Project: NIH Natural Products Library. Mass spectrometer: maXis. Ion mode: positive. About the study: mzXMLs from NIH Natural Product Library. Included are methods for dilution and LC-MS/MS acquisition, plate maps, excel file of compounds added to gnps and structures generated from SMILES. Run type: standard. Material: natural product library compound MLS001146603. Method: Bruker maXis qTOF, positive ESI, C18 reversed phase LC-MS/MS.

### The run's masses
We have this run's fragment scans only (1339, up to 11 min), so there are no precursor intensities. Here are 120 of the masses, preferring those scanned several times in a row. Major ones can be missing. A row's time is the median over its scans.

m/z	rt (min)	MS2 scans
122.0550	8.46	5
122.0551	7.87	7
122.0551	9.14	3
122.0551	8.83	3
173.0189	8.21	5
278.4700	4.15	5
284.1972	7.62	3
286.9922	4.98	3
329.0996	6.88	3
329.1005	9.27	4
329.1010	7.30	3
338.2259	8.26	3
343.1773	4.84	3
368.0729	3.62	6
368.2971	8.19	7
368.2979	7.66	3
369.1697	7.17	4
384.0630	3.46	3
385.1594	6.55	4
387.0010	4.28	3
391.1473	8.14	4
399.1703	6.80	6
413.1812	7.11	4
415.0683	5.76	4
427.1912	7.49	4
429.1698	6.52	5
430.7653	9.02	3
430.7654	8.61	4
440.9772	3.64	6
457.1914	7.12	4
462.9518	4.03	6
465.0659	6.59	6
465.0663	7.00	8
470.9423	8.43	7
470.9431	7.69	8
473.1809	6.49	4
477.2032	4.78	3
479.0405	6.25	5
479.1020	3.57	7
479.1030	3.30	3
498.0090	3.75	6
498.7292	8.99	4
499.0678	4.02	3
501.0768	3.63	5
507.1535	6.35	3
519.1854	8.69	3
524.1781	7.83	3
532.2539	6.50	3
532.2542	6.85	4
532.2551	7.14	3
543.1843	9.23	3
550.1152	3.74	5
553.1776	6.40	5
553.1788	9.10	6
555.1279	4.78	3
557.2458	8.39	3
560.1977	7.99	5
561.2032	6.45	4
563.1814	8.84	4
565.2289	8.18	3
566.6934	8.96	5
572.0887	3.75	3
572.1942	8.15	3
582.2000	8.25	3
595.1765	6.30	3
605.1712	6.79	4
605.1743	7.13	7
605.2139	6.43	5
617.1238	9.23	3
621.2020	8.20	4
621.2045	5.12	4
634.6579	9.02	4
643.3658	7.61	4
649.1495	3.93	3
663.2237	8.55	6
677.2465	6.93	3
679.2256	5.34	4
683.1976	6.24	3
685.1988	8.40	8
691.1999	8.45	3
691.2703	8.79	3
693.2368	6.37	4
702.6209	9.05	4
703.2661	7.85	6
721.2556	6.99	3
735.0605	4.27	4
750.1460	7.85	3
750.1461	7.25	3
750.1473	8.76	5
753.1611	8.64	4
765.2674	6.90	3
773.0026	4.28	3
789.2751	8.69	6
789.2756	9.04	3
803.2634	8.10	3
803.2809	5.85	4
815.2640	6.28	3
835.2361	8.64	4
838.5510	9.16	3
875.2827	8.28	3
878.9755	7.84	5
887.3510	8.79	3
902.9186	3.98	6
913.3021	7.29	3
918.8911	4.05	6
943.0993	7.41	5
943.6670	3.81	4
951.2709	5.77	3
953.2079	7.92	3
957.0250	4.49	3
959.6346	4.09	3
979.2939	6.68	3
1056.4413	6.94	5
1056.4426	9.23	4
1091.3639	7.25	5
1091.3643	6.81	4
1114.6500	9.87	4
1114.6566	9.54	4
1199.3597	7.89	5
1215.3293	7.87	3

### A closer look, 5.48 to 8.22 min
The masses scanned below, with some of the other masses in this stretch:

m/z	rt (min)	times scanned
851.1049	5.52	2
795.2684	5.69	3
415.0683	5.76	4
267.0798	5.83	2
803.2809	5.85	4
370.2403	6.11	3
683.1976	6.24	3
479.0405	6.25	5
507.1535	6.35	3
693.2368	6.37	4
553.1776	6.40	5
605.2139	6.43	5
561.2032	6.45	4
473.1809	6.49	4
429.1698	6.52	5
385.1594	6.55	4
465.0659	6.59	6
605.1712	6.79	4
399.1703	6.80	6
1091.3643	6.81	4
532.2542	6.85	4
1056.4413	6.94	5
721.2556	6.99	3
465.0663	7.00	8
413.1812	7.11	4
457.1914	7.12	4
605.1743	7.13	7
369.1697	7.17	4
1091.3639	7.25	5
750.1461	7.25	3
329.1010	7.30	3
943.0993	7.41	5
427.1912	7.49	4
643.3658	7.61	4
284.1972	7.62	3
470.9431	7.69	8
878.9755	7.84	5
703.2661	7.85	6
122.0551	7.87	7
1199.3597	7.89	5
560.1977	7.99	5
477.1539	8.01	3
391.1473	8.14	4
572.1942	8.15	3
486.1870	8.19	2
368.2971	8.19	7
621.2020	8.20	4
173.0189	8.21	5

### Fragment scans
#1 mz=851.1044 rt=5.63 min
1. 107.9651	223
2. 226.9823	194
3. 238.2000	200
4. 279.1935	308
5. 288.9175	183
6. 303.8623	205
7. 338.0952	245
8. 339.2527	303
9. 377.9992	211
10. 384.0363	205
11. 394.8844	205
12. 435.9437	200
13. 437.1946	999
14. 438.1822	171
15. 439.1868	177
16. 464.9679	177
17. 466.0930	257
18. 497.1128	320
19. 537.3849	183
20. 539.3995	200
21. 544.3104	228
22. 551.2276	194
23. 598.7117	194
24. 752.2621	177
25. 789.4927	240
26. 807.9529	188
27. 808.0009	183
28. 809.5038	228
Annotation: Best ion formula, uncertain: C46H40Cl4NaO2S2+. This ion alone may not settle the call.

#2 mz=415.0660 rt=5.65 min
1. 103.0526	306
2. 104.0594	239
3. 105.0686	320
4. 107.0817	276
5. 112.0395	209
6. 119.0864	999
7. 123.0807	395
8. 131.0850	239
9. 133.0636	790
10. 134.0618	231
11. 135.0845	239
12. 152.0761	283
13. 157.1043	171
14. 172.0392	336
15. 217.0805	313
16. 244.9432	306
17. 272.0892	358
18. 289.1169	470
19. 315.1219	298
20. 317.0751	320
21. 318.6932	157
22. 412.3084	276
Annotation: Best ion formula, uncertain: C23H21Cl2OS+. This scan alone may not settle the call.

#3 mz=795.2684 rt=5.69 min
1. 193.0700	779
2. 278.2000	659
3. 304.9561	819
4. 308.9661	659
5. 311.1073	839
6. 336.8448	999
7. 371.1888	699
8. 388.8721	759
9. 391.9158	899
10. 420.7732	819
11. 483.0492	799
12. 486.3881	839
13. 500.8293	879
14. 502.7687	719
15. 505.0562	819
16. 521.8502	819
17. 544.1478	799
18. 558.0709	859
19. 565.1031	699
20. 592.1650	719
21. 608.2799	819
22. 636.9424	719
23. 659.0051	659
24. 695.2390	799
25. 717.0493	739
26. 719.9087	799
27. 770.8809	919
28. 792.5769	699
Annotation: Best ion formula, uncertain: C42H44NaO14+. This ion alone may not settle the call.

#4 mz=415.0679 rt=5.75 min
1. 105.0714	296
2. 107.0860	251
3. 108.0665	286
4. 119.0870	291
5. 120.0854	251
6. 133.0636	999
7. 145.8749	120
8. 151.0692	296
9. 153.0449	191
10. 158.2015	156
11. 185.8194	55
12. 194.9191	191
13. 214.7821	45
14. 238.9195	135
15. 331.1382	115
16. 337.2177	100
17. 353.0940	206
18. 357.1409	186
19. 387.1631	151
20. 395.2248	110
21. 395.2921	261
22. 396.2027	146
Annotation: Best ion formula, uncertain: C23H21Cl2OS+. This scan alone may not settle the call. Some main peaks are unassigned, so the spectrum may be mixed.

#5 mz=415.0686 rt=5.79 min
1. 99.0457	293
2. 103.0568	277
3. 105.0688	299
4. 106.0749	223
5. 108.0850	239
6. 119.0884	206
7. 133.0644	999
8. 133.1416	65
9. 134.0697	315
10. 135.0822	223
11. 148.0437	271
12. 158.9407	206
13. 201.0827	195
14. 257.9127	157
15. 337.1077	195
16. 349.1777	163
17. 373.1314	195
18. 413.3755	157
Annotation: Best ion formula, uncertain: C23H21Cl2OS+. This scan alone may not settle the call.

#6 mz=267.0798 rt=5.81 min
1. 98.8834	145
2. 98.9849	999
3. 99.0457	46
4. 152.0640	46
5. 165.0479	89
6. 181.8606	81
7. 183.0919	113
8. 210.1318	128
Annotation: Formula candidates: C13H16O4P+ 0.10.

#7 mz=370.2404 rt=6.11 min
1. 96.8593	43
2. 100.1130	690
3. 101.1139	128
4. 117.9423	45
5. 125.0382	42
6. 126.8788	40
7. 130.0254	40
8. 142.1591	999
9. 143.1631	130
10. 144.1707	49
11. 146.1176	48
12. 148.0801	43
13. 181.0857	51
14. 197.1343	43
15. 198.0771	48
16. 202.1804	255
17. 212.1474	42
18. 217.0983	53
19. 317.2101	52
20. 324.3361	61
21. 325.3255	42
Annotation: By mass alone: 142.1591 C9H20N+, 100.1130 C6H14N+.

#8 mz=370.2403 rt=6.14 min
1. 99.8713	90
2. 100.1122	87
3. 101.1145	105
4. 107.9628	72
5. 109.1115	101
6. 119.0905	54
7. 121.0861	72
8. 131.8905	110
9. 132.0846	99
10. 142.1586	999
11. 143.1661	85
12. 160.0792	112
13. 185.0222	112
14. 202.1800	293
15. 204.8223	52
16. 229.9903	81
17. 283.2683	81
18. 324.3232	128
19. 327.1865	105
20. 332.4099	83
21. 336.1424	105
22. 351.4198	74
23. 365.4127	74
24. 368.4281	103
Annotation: By mass alone: 142.1586 C9H20N+, 100.1122 C6H14N+. Formula candidates: C20H36NO3S+ 0.26.

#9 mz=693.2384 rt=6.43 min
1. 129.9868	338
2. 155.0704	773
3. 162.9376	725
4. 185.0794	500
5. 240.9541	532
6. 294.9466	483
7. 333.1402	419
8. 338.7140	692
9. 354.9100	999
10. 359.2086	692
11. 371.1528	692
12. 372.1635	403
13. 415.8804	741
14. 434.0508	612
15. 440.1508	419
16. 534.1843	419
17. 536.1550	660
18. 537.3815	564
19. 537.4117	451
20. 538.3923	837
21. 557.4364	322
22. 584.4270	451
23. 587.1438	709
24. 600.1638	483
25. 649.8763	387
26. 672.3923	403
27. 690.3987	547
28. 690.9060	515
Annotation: Best ion formula, uncertain: C33H41O16+.

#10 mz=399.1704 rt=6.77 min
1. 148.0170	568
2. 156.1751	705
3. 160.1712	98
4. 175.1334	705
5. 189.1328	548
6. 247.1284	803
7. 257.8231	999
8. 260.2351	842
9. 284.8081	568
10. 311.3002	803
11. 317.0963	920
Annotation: By mass alone: 160.1712 C9H22NO+, 156.1751 C10H22N+.

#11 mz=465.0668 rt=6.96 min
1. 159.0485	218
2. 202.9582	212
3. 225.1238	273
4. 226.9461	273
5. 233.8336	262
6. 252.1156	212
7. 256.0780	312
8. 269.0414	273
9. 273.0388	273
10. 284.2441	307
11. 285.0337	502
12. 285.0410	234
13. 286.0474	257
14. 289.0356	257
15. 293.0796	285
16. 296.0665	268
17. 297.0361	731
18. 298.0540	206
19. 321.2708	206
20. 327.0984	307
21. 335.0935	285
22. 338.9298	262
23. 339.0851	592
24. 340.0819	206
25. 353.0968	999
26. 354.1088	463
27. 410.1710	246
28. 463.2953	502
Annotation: Precursor loses C6H8O6 to 289.0356.

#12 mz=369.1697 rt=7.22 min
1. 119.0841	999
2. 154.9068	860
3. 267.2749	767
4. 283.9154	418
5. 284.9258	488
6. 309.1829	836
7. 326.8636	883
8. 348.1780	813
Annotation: [M+H-H2O]+ of C22H26O6; a weak lead is Tofogliflozin, CCc1ccc(Cc2ccc3c(c2)C2(OC3)OC(CO)C(O)C(O)C2O)cc1 or something close to it.

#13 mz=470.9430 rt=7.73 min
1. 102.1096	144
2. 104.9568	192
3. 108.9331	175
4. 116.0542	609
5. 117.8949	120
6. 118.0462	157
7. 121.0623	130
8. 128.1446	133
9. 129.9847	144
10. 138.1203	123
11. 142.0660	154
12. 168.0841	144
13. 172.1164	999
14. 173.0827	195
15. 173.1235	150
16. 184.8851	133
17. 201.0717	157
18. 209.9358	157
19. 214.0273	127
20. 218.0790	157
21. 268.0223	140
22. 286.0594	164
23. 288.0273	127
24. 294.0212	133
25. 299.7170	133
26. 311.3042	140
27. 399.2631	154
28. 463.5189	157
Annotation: By mass alone: 142.0660 C10H8N+, 128.1446 C8H18N+.

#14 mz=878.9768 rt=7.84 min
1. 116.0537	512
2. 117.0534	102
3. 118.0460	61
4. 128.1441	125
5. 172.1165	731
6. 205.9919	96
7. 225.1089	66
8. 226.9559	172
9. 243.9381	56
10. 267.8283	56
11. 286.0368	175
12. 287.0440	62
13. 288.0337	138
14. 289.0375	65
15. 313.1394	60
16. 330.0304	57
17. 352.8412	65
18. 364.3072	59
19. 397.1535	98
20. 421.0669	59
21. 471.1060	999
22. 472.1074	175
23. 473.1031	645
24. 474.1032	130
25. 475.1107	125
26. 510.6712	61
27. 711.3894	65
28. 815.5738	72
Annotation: By mass alone: 128.1441 C8H18N+, 117.0534 C5H9O3+.

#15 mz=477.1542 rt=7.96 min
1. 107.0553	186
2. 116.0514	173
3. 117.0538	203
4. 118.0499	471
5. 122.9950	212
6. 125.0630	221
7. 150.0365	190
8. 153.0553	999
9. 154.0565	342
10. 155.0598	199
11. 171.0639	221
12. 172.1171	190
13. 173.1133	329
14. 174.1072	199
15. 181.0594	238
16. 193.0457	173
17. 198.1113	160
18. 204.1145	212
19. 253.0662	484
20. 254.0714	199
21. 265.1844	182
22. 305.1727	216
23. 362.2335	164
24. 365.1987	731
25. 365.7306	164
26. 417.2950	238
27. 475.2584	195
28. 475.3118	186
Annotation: By mass alone: 118.0499 C4H8NO3+, 117.0538 C5H9O3+.

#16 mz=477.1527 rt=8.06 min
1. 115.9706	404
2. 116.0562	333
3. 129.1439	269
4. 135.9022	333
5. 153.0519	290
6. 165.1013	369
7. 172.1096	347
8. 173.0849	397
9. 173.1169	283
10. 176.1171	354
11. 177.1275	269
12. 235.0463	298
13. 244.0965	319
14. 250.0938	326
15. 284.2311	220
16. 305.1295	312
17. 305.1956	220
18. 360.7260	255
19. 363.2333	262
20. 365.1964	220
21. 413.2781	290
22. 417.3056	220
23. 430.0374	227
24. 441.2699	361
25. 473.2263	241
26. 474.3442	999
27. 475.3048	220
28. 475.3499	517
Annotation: Precursor loses C12H20O10 to 153.0519.

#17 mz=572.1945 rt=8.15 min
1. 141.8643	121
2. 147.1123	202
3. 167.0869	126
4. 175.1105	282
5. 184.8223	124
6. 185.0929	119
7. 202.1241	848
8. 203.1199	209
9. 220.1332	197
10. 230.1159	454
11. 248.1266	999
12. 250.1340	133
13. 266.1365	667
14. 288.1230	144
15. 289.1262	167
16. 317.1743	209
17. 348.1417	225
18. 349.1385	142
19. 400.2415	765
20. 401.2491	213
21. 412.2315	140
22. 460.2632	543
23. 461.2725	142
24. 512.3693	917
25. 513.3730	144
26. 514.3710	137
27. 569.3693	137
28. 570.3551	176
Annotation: Best ion formula, uncertain: C25H34NO14+. This scan alone may not settle the call.

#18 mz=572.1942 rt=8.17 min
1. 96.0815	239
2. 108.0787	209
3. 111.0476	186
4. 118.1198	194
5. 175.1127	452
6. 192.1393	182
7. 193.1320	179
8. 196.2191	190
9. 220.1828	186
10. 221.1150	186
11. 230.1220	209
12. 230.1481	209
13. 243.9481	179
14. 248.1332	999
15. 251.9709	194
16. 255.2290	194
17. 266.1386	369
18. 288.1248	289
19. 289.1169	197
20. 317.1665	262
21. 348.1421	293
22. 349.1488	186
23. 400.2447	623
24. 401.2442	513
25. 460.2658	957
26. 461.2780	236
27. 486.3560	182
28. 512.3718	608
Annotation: Best ion formula, uncertain: C25H34NO14+. This scan alone may not settle the call.

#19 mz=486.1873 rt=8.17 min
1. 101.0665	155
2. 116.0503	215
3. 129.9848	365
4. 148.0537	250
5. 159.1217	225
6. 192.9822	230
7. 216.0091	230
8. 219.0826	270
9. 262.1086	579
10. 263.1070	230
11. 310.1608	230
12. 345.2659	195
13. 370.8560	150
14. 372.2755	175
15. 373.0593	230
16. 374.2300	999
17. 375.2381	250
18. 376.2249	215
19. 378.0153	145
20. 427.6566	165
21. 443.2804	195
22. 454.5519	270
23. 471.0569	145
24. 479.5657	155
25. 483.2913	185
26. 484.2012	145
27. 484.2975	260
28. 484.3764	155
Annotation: Precursor loses C6H8O6 to 310.1608. By mass alone: 116.0503 C8H6N+.

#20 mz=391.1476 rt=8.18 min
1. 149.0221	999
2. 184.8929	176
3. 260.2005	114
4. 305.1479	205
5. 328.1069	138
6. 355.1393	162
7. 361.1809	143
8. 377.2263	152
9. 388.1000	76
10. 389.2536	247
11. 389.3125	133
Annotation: Precursor loses C3H2O3 to 305.1479. Formula candidates: C15H29NaO8P+ 0.28.

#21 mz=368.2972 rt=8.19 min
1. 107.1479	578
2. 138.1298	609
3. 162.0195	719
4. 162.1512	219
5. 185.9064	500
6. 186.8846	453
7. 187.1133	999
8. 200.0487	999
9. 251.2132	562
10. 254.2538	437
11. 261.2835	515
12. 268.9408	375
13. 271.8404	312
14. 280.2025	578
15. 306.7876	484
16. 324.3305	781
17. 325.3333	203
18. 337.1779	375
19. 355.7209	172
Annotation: By mass alone: 162.1512 C8H20NO2+, 138.1298 C9H16N+.

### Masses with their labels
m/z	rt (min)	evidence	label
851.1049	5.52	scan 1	tentatively C46H40Cl4NaO2S2+
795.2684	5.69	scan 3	tentatively C42H44NaO14+
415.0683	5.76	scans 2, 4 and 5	tentatively C23H21Cl2OS+
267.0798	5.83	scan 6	unknown
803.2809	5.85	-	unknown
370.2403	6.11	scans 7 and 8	unknown
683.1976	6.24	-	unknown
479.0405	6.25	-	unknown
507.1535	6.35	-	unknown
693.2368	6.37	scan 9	tentatively C33H41O16+
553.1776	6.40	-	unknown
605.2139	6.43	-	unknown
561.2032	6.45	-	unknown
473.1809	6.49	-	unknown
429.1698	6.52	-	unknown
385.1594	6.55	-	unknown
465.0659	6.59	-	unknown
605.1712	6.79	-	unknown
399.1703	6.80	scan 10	unknown
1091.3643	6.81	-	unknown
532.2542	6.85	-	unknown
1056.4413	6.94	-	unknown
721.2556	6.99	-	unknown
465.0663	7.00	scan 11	unknown
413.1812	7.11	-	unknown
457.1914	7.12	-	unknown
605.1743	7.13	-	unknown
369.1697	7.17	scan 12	tentatively Tofogliflozin or an isomer, C22H26O6 [M+H-H2O]+
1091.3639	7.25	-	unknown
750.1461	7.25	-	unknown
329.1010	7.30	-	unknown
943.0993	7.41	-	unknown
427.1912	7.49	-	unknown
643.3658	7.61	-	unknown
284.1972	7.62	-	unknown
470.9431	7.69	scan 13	unknown
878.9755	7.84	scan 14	unknown
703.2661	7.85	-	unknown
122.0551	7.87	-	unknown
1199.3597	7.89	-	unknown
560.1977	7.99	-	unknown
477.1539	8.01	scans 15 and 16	unknown
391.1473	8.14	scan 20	unknown
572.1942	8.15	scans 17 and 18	tentatively C25H34NO14+
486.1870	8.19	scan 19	unknown
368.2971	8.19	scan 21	unknown
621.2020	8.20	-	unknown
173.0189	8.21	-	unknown